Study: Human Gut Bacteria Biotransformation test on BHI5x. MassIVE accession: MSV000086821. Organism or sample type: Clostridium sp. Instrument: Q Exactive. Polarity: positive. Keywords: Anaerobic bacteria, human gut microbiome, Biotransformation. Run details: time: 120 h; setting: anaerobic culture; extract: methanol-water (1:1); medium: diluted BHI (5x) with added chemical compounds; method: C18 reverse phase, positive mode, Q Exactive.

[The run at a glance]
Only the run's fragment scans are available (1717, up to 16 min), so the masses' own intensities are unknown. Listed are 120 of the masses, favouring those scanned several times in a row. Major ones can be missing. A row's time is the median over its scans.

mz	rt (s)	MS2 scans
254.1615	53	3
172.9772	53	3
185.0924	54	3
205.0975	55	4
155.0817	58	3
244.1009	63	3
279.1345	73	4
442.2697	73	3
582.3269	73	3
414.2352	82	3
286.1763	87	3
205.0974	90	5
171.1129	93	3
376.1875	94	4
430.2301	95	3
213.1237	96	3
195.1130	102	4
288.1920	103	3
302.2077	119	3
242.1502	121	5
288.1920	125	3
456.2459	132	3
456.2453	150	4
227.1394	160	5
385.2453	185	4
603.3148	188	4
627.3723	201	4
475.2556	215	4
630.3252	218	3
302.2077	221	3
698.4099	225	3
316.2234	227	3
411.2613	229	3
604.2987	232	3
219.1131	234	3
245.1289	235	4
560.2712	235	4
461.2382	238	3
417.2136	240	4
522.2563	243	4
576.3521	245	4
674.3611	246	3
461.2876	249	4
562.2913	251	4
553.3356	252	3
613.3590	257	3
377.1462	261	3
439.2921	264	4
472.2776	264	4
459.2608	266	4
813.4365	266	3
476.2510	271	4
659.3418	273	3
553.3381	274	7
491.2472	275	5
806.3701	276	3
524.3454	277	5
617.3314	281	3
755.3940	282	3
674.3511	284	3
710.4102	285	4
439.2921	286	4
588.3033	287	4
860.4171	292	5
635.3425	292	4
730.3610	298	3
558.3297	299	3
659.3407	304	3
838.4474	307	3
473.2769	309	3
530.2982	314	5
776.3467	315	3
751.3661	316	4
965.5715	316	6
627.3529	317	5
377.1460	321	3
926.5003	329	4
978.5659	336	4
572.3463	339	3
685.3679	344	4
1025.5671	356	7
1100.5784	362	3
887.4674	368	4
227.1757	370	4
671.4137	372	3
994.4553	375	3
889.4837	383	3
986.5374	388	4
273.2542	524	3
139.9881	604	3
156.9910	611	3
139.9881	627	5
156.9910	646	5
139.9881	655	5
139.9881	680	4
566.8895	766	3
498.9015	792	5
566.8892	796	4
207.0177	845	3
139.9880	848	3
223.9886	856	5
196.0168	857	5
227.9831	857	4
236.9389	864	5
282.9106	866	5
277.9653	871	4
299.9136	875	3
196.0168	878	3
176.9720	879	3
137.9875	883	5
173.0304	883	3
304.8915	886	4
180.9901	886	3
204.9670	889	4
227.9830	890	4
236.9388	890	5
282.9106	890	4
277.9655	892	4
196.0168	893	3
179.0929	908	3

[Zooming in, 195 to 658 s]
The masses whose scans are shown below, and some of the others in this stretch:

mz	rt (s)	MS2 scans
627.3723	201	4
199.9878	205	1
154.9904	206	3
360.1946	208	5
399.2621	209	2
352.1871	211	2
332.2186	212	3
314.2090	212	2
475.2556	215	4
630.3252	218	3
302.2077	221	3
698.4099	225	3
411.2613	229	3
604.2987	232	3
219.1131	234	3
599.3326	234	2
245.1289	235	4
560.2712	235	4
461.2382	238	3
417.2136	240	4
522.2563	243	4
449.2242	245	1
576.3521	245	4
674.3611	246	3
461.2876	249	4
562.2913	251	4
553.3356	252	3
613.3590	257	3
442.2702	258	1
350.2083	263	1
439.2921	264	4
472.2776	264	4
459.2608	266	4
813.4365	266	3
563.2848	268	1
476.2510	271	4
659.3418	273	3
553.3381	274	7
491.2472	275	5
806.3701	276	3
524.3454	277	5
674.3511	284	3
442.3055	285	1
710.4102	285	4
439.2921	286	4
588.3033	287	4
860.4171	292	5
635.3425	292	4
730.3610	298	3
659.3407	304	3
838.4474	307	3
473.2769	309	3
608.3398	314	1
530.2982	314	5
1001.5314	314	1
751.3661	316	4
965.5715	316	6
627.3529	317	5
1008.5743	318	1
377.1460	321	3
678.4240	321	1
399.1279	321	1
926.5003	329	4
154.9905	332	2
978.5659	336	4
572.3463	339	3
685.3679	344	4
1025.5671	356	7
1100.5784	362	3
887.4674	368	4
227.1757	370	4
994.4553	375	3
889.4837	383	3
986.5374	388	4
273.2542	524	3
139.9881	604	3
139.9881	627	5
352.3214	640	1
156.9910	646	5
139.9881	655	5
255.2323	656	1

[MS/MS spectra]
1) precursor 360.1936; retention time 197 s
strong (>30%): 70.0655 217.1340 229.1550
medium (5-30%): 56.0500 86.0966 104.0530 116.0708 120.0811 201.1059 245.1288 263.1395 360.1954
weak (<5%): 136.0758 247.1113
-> Ion C16H30N3O4S+, likely [M+H]+ of C16H29N3O4S; structure open. Estimated probability 0.88.
Candidates for C16H29N3O4S [M+H]+, with the chance of each: Met-Pro-Leu, CSCCC(N)C(=O)N1CCCC1C(=O)NC(CC(C)C)C(=O)O 20%; Met-Pro-Ile, CCC(C)C(NC(=O)C1CCCN1C(=O)C(N)CCSC)C(=O)O 17%; something else 63%
Annotated peaks: 360.1954: precursor; 263.1395: C14H19N2O3+; 247.1113: C10H19N2O3S+; 245.1288: C14H17N2O2+; 229.1550: C11H21N2O3+; 217.1340: C13H17N2O+; 201.1059: C9H17N2OS+; 136.0758: C8H10NO+; 120.0811: C8H10N+; 116.0708: C5H10NO2+; 104.0530: C4H10NS+; 86.0966: C5H12N+; 70.0655: C4H8N+; 56.0500: C3H6N+

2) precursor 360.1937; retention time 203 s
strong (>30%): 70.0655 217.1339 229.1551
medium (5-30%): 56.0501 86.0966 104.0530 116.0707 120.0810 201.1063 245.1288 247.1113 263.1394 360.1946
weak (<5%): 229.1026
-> Ion C16H30N3O4S+, likely [M+H]+ of C16H29N3O4S; structure open. Estimated probability 0.77.
Candidates for C16H29N3O4S [M+H]+, with the chance of each: Met-Pro-Ile, CCC(C)C(NC(=O)C1CCCN1C(=O)C(N)CCSC)C(=O)O 19%; Met-Pro-Leu, CSCCC(N)C(=O)N1CCCC1C(=O)NC(CC(C)C)C(=O)O 8%; Met-Ile-Pro, CCC(C)C(NC(=O)C(N)CCSC)C(=O)N1CCCC1C(=O)O 7%; Met-Leu-Pro, CSCCC(N)C(=O)NC(CC(C)C)C(=O)N1CCCC1C(=O)O 3%; something else 63%
Annotated peaks: 360.1946: precursor; 263.1394: C14H19N2O3+; 247.1113: C10H19N2O3S+; 245.1288: C14H17N2O2+; 229.1551: C11H21N2O3+; 217.1339: C13H17N2O+; 201.1063: C9H17N2OS+; 120.0810: C8H10N+; 116.0707: C5H10NO2+; 104.0530: C4H10NS+; 86.0966: C5H12N+; 70.0655: C4H8N+; 56.0501: C3H6N+

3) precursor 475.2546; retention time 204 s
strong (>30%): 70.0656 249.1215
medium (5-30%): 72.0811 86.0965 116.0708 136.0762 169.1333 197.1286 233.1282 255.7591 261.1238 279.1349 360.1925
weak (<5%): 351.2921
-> Tentative composition C24H35N4O6+. A better scan would help confirm this. Estimated probability 0.83.
Annotated peaks: 360.1925: C19H26N3O4+; 279.1349: C14H19N2O4+; 261.1238: C14H17N2O3+; 233.1282: C13H17N2O2+; 197.1286: C10H17N2O2+; 169.1333: C9H17N2O+; 136.0762: C8H10NO+; 116.0708: C5H10NO2+; 86.0965: C5H12N+; 72.0811: C4H10N+; 70.0656: C4H8N+

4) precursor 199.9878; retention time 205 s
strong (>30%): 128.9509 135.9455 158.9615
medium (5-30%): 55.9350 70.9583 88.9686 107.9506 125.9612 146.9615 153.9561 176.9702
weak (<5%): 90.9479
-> Likely inorganic or metal-containing ion. Estimated probability 0.80.

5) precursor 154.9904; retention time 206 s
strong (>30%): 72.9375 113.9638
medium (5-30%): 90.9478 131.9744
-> Likely inorganic or metal-containing ion. Estimated probability 0.80.

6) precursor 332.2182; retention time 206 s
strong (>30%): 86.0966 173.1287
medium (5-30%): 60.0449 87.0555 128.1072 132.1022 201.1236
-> Ion C15H30N3O5+, likely [M+H]+ of C15H29N3O5; structure open. Estimated probability 1.00. Likely class: Carboxylic acids and derivatives.
Candidates for C15H29N3O5 [M+H]+, with the chance of each: Ser-Ile-Ile, CCC(C)C(NC(=O)C(NC(=O)C(N)CO)C(C)CC)C(=O)O 16%; Ser-Ile-Leu, CCC(C)C(NC(=O)C(N)CO)C(=O)NC(CC(C)C)C(=O)O 10%; Ser-Leu-Leu, CC(C)CC(NC(=O)C(CC(C)C)NC(=O)C(N)CO)C(=O)O 4%; Ser-Leu-Ile, CCC(C)C(NC(=O)C(CC(C)C)NC(=O)C(N)CO)C(=O)O 4%; something else 66%
Annotated peaks: 201.1236: C9H17N2O3+; 173.1287: C8H17N2O2+; 132.1022: C6H14NO2+; 128.1072: C7H14NO+; 87.0555: C3H7N2O+; 86.0966: C5H12N+; 60.0449: C2H6NO+

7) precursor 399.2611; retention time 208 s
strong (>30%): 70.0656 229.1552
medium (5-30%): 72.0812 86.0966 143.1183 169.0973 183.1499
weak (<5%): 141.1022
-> Tentatively CCC(C)C(NC(=O)C1CCCN1C(=O)C(NC(=O)C(C)N)C(C)C)C(=O)O or a related isomer (C19H34N4O5, [M+H]+). Estimated probability 0.52.
Candidates for C19H34N4O5 [M+H]+, with the chance of each: CCC(C)C(NC(=O)C1CCCN1C(=O)C(NC(=O)C(C)N)C(C)C)C(=O)O 36%; CC(C)CC(NC(=O)C1CCCN1C(=O)C(NC(=O)C(C)N)C(C)C)C(=O)O (in silico) 3%; something else 61%
Annotated peaks: 229.1552: C11H21N2O3+; 183.1499: C10H19N2O+; 169.0973: C8H13N2O2+; 143.1183: C7H15N2O+; 141.1022: C7H13N2O+; 86.0966: C5H12N+; 72.0812: C4H10N+; 70.0656: C4H8N+

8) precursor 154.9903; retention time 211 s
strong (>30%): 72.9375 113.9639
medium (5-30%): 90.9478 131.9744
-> Likely inorganic or metal-containing ion. Estimated probability 0.80.

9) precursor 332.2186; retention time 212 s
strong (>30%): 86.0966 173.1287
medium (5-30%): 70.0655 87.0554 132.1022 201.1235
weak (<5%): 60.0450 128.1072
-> Ion C15H30N3O5+, likely [M+H]+ of C15H29N3O5; structure open. Estimated probability 1.00. Likely class: Carboxylic acids and derivatives.
Candidates for C15H29N3O5 [M+H]+, with the chance of each: Ser-Ile-Ile, CCC(C)C(NC(=O)C(NC(=O)C(N)CO)C(C)CC)C(=O)O 16%; Ser-Ile-Leu, CCC(C)C(NC(=O)C(N)CO)C(=O)NC(CC(C)C)C(=O)O 10%; Ser-Leu-Leu, CC(C)CC(NC(=O)C(CC(C)C)NC(=O)C(N)CO)C(=O)O 4%; Ser-Leu-Ile, CCC(C)C(NC(=O)C(CC(C)C)NC(=O)C(N)CO)C(=O)O 4%; something else 66%
Annotated peaks: 201.1235: C9H17N2O3+; 173.1287: C8H17N2O2+; 132.1022: C6H14NO2+; 128.1072: C7H14NO+; 87.0554: C3H7N2O+; 86.0966: C5H12N+; 70.0655: C4H8N+; 60.0450: C2H6NO+

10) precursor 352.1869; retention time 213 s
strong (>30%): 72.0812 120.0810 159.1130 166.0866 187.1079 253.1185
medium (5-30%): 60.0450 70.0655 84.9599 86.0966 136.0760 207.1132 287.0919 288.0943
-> Likely Val-Ser-Phe, CC(C)C(N)C(=O)NC(CO)C(=O)NC(Cc1ccccc1)C(=O)O or a close isomer (C17H25N3O5, [M+H]+). Estimated probability 0.72. Likely class: Polypeptides.
Annotated peaks: 253.1185: C12H17N2O4+ (loss of C5H9NO); 207.1132: C11H15N2O2+; 187.1079: C8H15N2O3+; 166.0866: C9H12NO2+; 159.1130: C7H15N2O2+; 136.0760: C8H10NO+; 120.0810: C8H10N+; 86.0966: C5H12N+; 72.0812: C4H10N+; 70.0655: C4H8N+; 60.0450: C2H6NO+

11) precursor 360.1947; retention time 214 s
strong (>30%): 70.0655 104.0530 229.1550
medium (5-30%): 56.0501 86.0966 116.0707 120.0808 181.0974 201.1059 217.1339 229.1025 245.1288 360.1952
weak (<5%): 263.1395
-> Ion C16H30N3O4S+, likely [M+H]+ of C16H29N3O4S; structure open. Estimated probability 0.90. Likely class: Carboxylic acids and derivatives.
Candidates for C16H29N3O4S [M+H]+, with the chance of each: Met-Pro-Leu, CSCCC(N)C(=O)N1CCCC1C(=O)NC(CC(C)C)C(=O)O 20%; Met-Pro-Ile, CCC(C)C(NC(=O)C1CCCN1C(=O)C(N)CCSC)C(=O)O 17%; something else 63%
Annotated peaks: 360.1952: precursor; 263.1395: C14H19N2O3+; 245.1288: C14H17N2O2+; 229.1550: C11H21N2O3+; 217.1339: C13H17N2O+; 201.1059: C9H17N2OS+; 181.0974: C9H13N2O2+; 120.0808: C8H10N+; 116.0707: C5H10NO2+; 104.0530: C4H10NS+; 86.0966: C5H12N+; 70.0655: C4H8N+; 56.0501: C3H6N+

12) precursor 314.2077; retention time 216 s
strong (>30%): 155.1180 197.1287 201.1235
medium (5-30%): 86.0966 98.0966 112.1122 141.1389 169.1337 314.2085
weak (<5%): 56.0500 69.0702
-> Ion C15H28N3O4+, likely [M+H]+ of C15H27N3O4; structure open. Estimated probability 0.78. Likely class: Carboxylic acids and derivatives.
Annotated peaks: 314.2085: precursor; 201.1235: C9H17N2O3+; 197.1287: C10H17N2O2+; 169.1337: C9H17N2O+; 155.1180: C8H15N2O+; 141.1389: C8H17N2+; 112.1122: C7H14N+; 98.0966: C6H12N+; 86.0966: C5H12N+; 69.0702: C5H9+; 56.0500: C3H6N+

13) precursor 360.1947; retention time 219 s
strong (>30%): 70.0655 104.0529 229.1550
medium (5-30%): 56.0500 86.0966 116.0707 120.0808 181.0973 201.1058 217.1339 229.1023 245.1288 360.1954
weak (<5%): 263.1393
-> Ion C16H30N3O4S+, likely [M+H]+ of C16H29N3O4S; structure open. Estimated probability 0.90. Likely class: Carboxylic acids and derivatives.
Candidates for C16H29N3O4S [M+H]+, with the chance of each: Met-Pro-Leu, CSCCC(N)C(=O)N1CCCC1C(=O)NC(CC(C)C)C(=O)O 20%; Met-Pro-Ile, CCC(C)C(NC(=O)C1CCCN1C(=O)C(N)CCSC)C(=O)O 17%; something else 63%
Annotated peaks: 360.1954: precursor; 263.1393: C14H19N2O3+; 245.1288: C14H17N2O2+; 229.1550: C11H21N2O3+; 217.1339: C13H17N2O+; 201.1058: C9H17N2OS+; 181.0973: C9H13N2O2+; 120.0808: C8H10N+; 116.0707: C5H10NO2+; 104.0529: C4H10NS+; 86.0966: C5H12N+; 70.0655: C4H8N+; 56.0500: C3H6N+

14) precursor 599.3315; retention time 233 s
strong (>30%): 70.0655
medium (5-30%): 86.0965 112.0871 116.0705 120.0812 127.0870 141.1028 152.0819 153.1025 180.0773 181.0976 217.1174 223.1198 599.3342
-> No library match. Formula: undetermined. Low-mass fragments fit 153.1025 C8H13N2O+, 152.0819 C7H10N3O+, 141.1028 C7H13N2O+, 127.0870 C6H11N2O+, 120.0812 C8H10N+, 116.0705 C5H10NO2+, 112.0871 C5H10N3+, 86.0965 C5H12N+, 70.0655 C4H8N+.

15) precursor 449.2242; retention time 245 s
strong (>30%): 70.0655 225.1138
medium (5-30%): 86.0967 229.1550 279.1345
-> Possibly a dimer of the ion at 225.1138. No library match. Formula: undetermined. Low-mass fragments fit 86.0967 C5H12N+, 70.0655 C4H8N+.

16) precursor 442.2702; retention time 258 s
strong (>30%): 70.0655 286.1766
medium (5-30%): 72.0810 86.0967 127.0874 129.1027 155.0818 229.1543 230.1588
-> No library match. Formula candidates: C25H36N3O4+, score 0.28. Low-mass fragments fit 155.0818 C7H11N2O2+, 129.1027 C6H13N2O+, 127.0874 C6H11N2O+, 86.0967 C5H12N+, 72.0810 C4H10N+, 70.0655 C4H8N+.

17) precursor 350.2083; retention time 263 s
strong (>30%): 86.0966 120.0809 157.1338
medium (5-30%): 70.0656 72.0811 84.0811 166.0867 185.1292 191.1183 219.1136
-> Tentatively Ala-Leu-Phe, CC(C)CC(NC(=O)C(C)N)C(=O)NC(Cc1ccccc1)C(=O)O or a related isomer (C18H27N3O4, [M+H]+). Estimated probability 0.53. Likely class: Polypeptides.
Candidates for C18H27N3O4 [M+H]+, with the chance of each: Ala-Leu-Phe, CC(C)CC(NC(=O)C(C)N)C(=O)NC(Cc1ccccc1)C(=O)O 40%; Ala-Ile-Phe, CCC(C)C(NC(=O)C(C)N)C(=O)NC(Cc1ccccc1)C(=O)O 4%; Ala-Phe-Leu, CC(C)CC(NC(=O)C(Cc1ccccc1)NC(=O)C(C)N)C(=O)O 3%; something else 53%
Annotated peaks: 219.1136: C12H15N2O2+; 191.1183: C11H15N2O+; 185.1292: C9H17N2O2+; 166.0867: C9H12NO2+; 157.1338: C8H17N2O+; 120.0809: C8H10N+; 86.0966: C5H12N+; 84.0811: C5H10N+; 72.0811: C4H10N+; 70.0656: C4H8N+

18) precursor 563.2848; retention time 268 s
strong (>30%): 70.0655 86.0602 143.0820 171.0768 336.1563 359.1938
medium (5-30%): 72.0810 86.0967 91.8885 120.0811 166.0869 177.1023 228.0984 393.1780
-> Ion C26H39N6O8+, likely [M+H]+ of C26H38N6O8; structure open. Estimated probability 0.90.
Annotated peaks: 393.1780: C18H25N4O6+; 359.1938: C15H27N4O6+; 336.1563: C16H22N3O5+; 228.0984: C9H14N3O4+; 177.1023: C10H13N2O+; 171.0768: C7H11N2O3+; 166.0869: C9H12NO2+; 143.0820: C6H11N2O2+; 120.0811: C8H10N+; 86.0967: C5H12N+; 86.0602: C4H8NO+; 72.0810: C4H10N+; 70.0655: C4H8N+

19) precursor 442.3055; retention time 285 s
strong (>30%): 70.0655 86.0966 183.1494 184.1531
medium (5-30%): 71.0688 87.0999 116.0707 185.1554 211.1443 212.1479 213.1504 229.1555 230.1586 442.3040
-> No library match. Formula: undetermined. Low-mass fragments fit 116.0707 C5H10NO2+, 86.0966 C5H12N+, 70.0655 C4H8N+.

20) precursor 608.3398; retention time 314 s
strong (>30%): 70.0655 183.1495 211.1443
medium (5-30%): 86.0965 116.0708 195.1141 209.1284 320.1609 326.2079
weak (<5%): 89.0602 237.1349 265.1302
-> Ion C28H46N7O8+, likely [M+H]+ of C28H45N7O8; structure open. Estimated probability 0.79.
Annotated peaks: 320.1609: C16H22N3O4+; 265.1302: C12H17N4O3+; 237.1349: C11H17N4O2+; 211.1443: C11H19N2O2+; 209.1284: C11H17N2O2+; 195.1141: C10H15N2O2+; 183.1495: C10H19N2O+; 116.0708: C5H10NO2+; 86.0965: C5H12N+; 70.0655: C4H8N+

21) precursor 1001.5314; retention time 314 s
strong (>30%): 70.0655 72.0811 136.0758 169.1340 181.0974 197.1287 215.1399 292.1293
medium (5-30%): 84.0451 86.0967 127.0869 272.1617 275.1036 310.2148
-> Likely CC(C)CC(NC(=O)C(NC(=O)C1CCCN1C(=O)C(CCC(=O)O)NC(=O)C(CCC(N)=O)NC(=O)C(N)Cc1ccc(O)cc1)C(C)C)C(=O)NCC(=O)N1CCCC1C(=O)NC(C(=O)O)C(C)C or a close isomer (C47H72N10O14, [M+H]+). Estimated probability 0.73. Likely class: Carboxylic acids and derivatives.
Annotated peaks: 292.1293: C14H18N3O4+; 215.1399: C10H19N2O3+; 197.1287: C10H17N2O2+; 181.0974: C9H13N2O2+; 169.1340: C9H17N2O+; 136.0758: C8H10NO+; 127.0869: C6H11N2O+; 86.0967: C5H12N+; 84.0451: C4H6NO+; 72.0811: C4H10N+; 70.0655: C4H8N+

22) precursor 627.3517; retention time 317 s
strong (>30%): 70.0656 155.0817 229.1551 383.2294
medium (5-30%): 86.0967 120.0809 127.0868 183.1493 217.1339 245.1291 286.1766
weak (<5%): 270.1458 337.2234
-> Likely Isoleucine, L-prolyl-phenylalanyl-prolylglycyl-prolyl-, CCC(C)C(NC(=O)C1CCCN1C(=O)CNC(=O)C1CCCN1C(=O)C(Cc1ccccc1)NC(=O)C1CCCN1)C(=O)O or a close isomer (C32H46N6O7, [M+H]+). Estimated probability 0.74. Likely class: Polypeptides.
Annotated peaks: 383.2294: C18H31N4O5+; 286.1766: C13H24N3O4+; 270.1458: C12H20N3O4+; 245.1291: C14H17N2O2+; 229.1551: C11H21N2O3+; 217.1339: C13H17N2O+; 183.1493: C10H19N2O+; 155.0817: C7H11N2O2+; 127.0868: C6H11N2O+; 120.0809: C8H10N+; 86.0967: C5H12N+; 70.0656: C4H8N+

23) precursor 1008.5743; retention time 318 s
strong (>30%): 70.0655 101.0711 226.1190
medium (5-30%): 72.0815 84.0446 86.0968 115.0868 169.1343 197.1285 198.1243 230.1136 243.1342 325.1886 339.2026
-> Tentative composition C46H78N11O14+. Estimated probability 0.89.
Annotated peaks: 243.1342: C11H19N2O4+; 230.1136: C9H16N3O4+; 226.1190: C10H16N3O3+; 198.1243: C9H16N3O2+; 197.1285: C10H17N2O2+; 169.1343: C9H17N2O+; 115.0868: C5H11N2O+; 101.0711: C4H9N2O+; 86.0968: C5H12N+; 84.0446: C4H6NO+; 72.0815: C4H10N+; 70.0655: C4H8N+

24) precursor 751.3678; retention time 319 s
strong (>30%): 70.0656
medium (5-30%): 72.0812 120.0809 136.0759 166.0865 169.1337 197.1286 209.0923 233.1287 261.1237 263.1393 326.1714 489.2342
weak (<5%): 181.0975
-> Tentatively CC(C)C(NC(=O)C1CCCN1C(=O)C(N)Cc1ccc(O)cc1)C(=O)NC(CCC(=O)O)C(=O)N1CCCC1C(=O)NC(Cc1ccccc1)C(=O)O or a related isomer (C38H50N6O10, [M+H]+). Estimated probability 0.63. Likely class: Carboxylic acids and derivatives.
Annotated peaks: 489.2342: C24H33N4O7+; 326.1714: C15H24N3O5+; 263.1393: C14H19N2O3+; 261.1237: C14H17N2O3+; 233.1287: C13H17N2O2+; 209.0923: C10H13N2O3+; 197.1286: C10H17N2O2+; 181.0975: C9H13N2O2+; 169.1337: C9H17N2O+; 166.0865: C9H12NO2+; 136.0759: C8H10NO+; 120.0809: C8H10N+; 72.0812: C4H10N+; 70.0656: C4H8N+

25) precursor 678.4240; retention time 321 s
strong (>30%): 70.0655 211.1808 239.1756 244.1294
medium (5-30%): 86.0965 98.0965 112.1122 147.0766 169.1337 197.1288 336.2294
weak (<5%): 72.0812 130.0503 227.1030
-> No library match. Formula: undetermined. Low-mass fragments fit 169.1337 C9H17N2O+, 147.0766 C5H11N2O3+, 112.1122 C7H14N+, 98.0965 C6H12N+, 86.0965 C5H12N+, 70.0655 C4H8N+.

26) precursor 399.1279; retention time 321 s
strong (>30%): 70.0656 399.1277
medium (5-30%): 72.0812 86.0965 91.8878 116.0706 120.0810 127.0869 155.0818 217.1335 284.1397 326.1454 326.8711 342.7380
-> Tentatively Riboflavin, Cc1cc2nc3c(=O)[nH]c(=O)nc-3n(CC(O)C(O)C(O)CO)c2cc1C or a related isomer (C17H20N4O6, [M+Na]+). Another ion of the same compound would help confirm this. Estimated probability 0.53.
Annotated peaks: 399.1277: precursor; 284.1397: C16H18N3O2+; 217.1335: C13H17N2O+; 155.0818: C7H11N2O2+; 127.0869: C6H11N2O+; 120.0810: C8H10N+; 116.0706: C5H10NO2+; 86.0965: C5H12N+; 72.0812: C4H10N+; 70.0656: C4H8N+

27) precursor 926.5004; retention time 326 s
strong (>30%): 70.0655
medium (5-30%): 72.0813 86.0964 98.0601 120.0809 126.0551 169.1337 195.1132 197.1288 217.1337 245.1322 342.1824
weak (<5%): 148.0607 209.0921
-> Tentatively CCC(C)C(NC(=O)C(Cc1ccccc1)NC(=O)C1CCCN1C(=O)C1CCCN1C(=O)C(N)C(C)C)C(=O)NC(CCC(N)=O)C(=O)N1CCCC1C(=O)NC(CCC(=O)O)C(=O)O or a related isomer (C45H67N9O12, [M+H]+). Estimated probability 0.52.
Candidates for C45H67N9O12 [M+H]+, with the chance of each: CCC(C)C(NC(=O)C(Cc1ccccc1)NC(=O)C1CCCN1C(=O)C1CCCN1C(=O)C(N)C(C)C)C(=O)NC(CCC(N)=O)C(=O)N1CCCC1C(=O)NC(CCC(=O)O)C(=O)O 15%; CC(C)CC(NC(=O)C(Cc1ccccc1)NC(=O)C1CCCN1C(=O)C1CCCN1C(=O)C(N)C(C)C)C(=O)NC(CCC(N)=O)C(=O)N1CCCC1C(=O)NC(CCC(=O)O)C(=O)O (in silico) 4%; something else 81%
Annotated peaks: 342.1824: C19H24N3O3+; 217.1337: C13H17N2O+; 209.0921: C10H13N2O3+; 197.1288: C10H17N2O2+; 195.1132: C10H15N2O2+; 169.1337: C9H17N2O+; 148.0607: C5H10NO4+; 126.0551: C6H8NO2+; 120.0809: C8H10N+; 98.0601: C5H8NO+; 86.0964: C5H12N+; 72.0813: C4H10N+; 70.0655: C4H8N+

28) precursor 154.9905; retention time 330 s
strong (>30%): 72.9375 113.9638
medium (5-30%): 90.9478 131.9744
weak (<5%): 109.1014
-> Likely inorganic or metal-containing ion. Estimated probability 0.80.

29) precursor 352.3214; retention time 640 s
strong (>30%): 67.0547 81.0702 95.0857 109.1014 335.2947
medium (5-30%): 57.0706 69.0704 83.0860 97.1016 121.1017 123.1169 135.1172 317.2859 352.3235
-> Tentatively the lipid FA 22:3 (C22H38O2, [M+NH4]+). Estimated probability 0.50.
Annotated peaks: 352.3235: precursor; 335.2947: C22H39O2+ (loss of NH3); 135.1172: C10H15+; 123.1169: C9H15+; 121.1017: C9H13+; 109.1014: C8H13+; 97.1016: C7H13+; 95.0857: C7H11+; 83.0860: C6H11+; 81.0702: C6H9+; 69.0704: C5H9+; 67.0547: C5H7+; 57.0706: C4H9+

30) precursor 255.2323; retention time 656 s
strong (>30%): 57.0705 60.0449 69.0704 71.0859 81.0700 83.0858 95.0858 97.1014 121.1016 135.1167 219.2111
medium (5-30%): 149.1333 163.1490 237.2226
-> Composition C16H31O2+; not identified further. Estimated probability 1.00. Likely class: Fatty Acyls.
Annotated peaks: 237.2226: C16H29O+ (loss of H2O); 219.2111: C16H27+ (loss of 2 H2O); 135.1167: C10H15+; 121.1016: C9H13+; 97.1014: C7H13+; 95.0858: C7H11+; 83.0858: C6H11+; 81.0700: C6H9+; 71.0859: C5H11+; 69.0704: C5H9+; 57.0705: C4H9+

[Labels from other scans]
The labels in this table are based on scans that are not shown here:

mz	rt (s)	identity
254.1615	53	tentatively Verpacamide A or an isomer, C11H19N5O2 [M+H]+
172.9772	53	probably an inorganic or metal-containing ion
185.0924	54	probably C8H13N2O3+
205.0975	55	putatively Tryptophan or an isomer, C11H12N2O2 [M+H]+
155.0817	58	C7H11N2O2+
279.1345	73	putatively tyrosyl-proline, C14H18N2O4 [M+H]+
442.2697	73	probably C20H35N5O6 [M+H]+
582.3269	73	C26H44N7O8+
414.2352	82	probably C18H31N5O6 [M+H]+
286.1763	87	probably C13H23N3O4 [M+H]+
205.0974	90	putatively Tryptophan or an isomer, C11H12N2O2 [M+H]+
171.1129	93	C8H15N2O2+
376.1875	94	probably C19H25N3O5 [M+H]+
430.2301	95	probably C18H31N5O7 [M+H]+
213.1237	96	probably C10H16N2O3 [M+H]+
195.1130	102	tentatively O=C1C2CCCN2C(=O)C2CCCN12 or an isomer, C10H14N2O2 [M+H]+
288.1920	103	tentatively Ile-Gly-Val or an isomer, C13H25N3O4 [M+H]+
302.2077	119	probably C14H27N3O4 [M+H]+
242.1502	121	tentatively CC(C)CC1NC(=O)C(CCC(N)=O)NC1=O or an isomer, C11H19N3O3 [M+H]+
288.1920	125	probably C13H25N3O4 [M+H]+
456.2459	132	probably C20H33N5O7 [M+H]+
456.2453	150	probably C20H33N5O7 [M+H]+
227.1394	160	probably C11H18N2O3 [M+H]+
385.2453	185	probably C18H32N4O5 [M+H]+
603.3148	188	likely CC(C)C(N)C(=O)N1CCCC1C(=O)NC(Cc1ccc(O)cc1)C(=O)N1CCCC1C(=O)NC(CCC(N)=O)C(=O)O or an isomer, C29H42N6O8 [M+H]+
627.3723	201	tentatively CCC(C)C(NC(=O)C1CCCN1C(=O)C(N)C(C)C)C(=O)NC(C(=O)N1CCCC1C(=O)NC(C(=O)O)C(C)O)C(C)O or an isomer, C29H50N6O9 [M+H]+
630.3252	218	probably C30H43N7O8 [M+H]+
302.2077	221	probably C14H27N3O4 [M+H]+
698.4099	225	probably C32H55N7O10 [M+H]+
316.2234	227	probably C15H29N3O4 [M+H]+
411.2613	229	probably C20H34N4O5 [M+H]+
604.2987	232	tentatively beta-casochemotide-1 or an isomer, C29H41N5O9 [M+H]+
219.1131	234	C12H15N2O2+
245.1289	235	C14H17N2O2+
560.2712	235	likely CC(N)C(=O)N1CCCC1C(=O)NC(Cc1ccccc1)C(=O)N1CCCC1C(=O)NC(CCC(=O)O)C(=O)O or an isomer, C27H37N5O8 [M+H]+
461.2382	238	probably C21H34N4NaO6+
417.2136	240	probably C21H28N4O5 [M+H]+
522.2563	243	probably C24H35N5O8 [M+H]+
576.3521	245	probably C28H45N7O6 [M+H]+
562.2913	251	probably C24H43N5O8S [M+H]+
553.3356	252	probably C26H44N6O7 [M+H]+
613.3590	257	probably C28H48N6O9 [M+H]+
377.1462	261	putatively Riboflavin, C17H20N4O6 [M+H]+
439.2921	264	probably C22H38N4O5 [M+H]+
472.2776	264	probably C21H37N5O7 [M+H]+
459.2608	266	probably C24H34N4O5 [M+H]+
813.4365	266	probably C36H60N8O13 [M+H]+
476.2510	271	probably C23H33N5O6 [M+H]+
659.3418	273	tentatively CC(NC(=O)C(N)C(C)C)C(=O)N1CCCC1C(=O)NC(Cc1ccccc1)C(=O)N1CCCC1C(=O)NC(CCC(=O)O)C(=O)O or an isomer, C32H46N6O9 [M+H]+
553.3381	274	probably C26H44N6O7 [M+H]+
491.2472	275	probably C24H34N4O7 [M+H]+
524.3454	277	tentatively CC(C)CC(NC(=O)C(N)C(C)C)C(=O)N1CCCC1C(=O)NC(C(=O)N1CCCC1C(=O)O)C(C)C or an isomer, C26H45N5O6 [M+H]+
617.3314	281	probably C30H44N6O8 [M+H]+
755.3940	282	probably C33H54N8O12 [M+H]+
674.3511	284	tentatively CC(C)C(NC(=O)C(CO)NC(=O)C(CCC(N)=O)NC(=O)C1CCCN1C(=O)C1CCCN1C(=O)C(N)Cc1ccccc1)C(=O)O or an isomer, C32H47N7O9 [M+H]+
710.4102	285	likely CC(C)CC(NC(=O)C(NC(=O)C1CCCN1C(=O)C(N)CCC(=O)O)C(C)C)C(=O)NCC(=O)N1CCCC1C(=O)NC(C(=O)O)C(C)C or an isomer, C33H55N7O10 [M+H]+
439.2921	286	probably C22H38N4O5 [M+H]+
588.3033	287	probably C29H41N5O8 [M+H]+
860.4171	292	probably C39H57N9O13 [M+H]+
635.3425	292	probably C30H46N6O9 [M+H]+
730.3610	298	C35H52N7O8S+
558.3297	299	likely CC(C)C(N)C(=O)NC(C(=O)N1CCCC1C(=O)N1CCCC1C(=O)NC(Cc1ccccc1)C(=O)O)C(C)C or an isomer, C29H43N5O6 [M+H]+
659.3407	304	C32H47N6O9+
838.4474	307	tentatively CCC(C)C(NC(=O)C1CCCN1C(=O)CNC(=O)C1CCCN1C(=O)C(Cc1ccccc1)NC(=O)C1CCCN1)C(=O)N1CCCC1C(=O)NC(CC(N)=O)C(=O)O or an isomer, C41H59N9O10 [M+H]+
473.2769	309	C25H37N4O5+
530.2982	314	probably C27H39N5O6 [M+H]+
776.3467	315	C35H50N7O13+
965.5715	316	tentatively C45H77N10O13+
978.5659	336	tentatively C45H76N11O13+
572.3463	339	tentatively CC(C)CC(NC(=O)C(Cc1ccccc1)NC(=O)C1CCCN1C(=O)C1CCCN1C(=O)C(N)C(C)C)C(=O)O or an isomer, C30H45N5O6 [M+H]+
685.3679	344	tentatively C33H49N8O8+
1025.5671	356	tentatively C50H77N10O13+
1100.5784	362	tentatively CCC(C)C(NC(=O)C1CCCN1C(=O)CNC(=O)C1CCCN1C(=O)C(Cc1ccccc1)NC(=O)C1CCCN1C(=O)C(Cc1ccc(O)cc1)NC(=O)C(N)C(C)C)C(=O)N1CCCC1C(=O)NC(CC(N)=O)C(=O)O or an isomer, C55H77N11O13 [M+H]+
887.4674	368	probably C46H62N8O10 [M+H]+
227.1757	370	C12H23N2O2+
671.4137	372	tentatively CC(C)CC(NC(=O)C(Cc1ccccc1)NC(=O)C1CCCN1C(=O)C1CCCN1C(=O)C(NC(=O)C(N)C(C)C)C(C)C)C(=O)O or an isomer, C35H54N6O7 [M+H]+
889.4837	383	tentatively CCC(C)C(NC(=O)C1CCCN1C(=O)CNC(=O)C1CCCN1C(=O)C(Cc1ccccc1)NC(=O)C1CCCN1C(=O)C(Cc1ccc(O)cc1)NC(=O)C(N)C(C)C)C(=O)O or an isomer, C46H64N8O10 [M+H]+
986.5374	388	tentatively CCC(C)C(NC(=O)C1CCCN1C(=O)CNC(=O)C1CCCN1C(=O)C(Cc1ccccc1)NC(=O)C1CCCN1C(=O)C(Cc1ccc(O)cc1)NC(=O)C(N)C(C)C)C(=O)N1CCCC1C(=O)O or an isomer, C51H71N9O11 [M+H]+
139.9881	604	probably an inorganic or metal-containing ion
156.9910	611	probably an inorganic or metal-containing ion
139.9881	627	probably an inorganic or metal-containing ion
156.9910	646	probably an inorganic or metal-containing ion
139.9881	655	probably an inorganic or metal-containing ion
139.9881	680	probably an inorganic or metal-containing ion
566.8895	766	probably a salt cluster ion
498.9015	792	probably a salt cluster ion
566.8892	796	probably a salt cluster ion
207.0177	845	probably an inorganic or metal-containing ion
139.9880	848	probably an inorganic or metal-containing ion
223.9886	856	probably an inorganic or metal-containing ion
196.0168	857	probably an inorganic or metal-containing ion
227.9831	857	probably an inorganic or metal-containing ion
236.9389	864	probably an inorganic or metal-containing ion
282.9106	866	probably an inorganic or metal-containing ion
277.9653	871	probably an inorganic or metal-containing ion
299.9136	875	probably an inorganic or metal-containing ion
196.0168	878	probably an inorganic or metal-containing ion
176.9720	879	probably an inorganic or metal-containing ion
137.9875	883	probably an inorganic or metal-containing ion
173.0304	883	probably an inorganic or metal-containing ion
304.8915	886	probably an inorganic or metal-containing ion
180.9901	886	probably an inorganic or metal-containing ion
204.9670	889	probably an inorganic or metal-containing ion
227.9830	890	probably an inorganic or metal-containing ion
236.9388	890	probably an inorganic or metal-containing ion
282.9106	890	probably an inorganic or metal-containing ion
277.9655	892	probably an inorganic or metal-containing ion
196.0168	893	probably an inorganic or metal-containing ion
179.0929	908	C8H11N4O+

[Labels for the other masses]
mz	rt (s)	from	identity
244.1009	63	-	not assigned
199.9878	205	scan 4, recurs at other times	probably an inorganic or metal-containing ion (perhaps background, or a peak's tail)
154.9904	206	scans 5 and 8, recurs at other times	probably an inorganic or metal-containing ion (perhaps background, or a peak's tail)
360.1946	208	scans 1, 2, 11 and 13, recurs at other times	probably C16H29N3O4S [M+H]+ (perhaps background, or a peak's tail)
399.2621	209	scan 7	tentatively CCC(C)C(NC(=O)C1CCCN1C(=O)C(NC(=O)C(C)N)C(C)C)C(=O)O or an isomer, C19H34N4O5 [M+H]+
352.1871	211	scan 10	likely Val-Ser-Phe or an isomer, C17H25N3O5 [M+H]+
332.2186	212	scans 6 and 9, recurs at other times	probably C15H29N3O5 [M+H]+ (perhaps background, or a peak's tail)
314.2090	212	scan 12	probably C15H27N3O4 [M+H]+
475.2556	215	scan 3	tentatively C24H35N4O6+
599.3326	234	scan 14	not assigned
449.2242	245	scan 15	not assigned
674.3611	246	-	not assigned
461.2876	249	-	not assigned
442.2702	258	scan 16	not assigned
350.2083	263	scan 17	tentatively Ala-Leu-Phe or an isomer, C18H27N3O4 [M+H]+
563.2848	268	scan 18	probably C26H38N6O8 [M+H]+
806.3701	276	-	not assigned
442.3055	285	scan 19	not assigned
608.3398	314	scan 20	probably C28H45N7O8 [M+H]+
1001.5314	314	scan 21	likely CC(C)CC(NC(=O)C(NC(=O)C1CCCN1C(=O)C(CCC(=O)O)NC(=O)C(CCC(N)=O)NC(=O)C(N)Cc1ccc(O)cc1)C(C)C)C(=O)NCC(=O)N1CCCC1C(=O)NC(C(=O)O)C(C)C or an isomer, C47H72N10O14 [M+H]+
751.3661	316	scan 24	tentatively CC(C)C(NC(=O)C1CCCN1C(=O)C(N)Cc1ccc(O)cc1)C(=O)NC(CCC(=O)O)C(=O)N1CCCC1C(=O)NC(Cc1ccccc1)C(=O)O or an isomer, C38H50N6O10 [M+H]+
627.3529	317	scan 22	likely Isoleucine, L-prolyl-phenylalanyl-prolylglycyl-prolyl- or an isomer, C32H46N6O7 [M+H]+
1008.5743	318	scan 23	tentatively C46H78N11O14+
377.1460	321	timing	probably [M+H]+ of the molecule that gives 399.1279 (tentatively Riboflavin or an isomer)
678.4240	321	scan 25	not assigned
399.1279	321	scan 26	tentatively Riboflavin or an isomer, C17H20N4O6 [M+Na]+
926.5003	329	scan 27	tentatively CCC(C)C(NC(=O)C(Cc1ccccc1)NC(=O)C1CCCN1C(=O)C1CCCN1C(=O)C(N)C(C)C)C(=O)NC(CCC(N)=O)C(=O)N1CCCC1C(=O)NC(CCC(=O)O)C(=O)O or an isomer, C45H67N9O12 [M+H]+
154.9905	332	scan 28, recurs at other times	probably an inorganic or metal-containing ion (perhaps background, or a peak's tail)
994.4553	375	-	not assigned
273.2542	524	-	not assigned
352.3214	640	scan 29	tentatively FA 22:3, C22H38O2 [M+NH4]+
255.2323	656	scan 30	C16H31O2+

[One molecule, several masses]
- At 321 s, 2 masses probably come from one molecule, tentatively Riboflavin or an isomer (C17H20N4O6): 399.1279 [M+Na]+ and 377.1460 [M+H]+.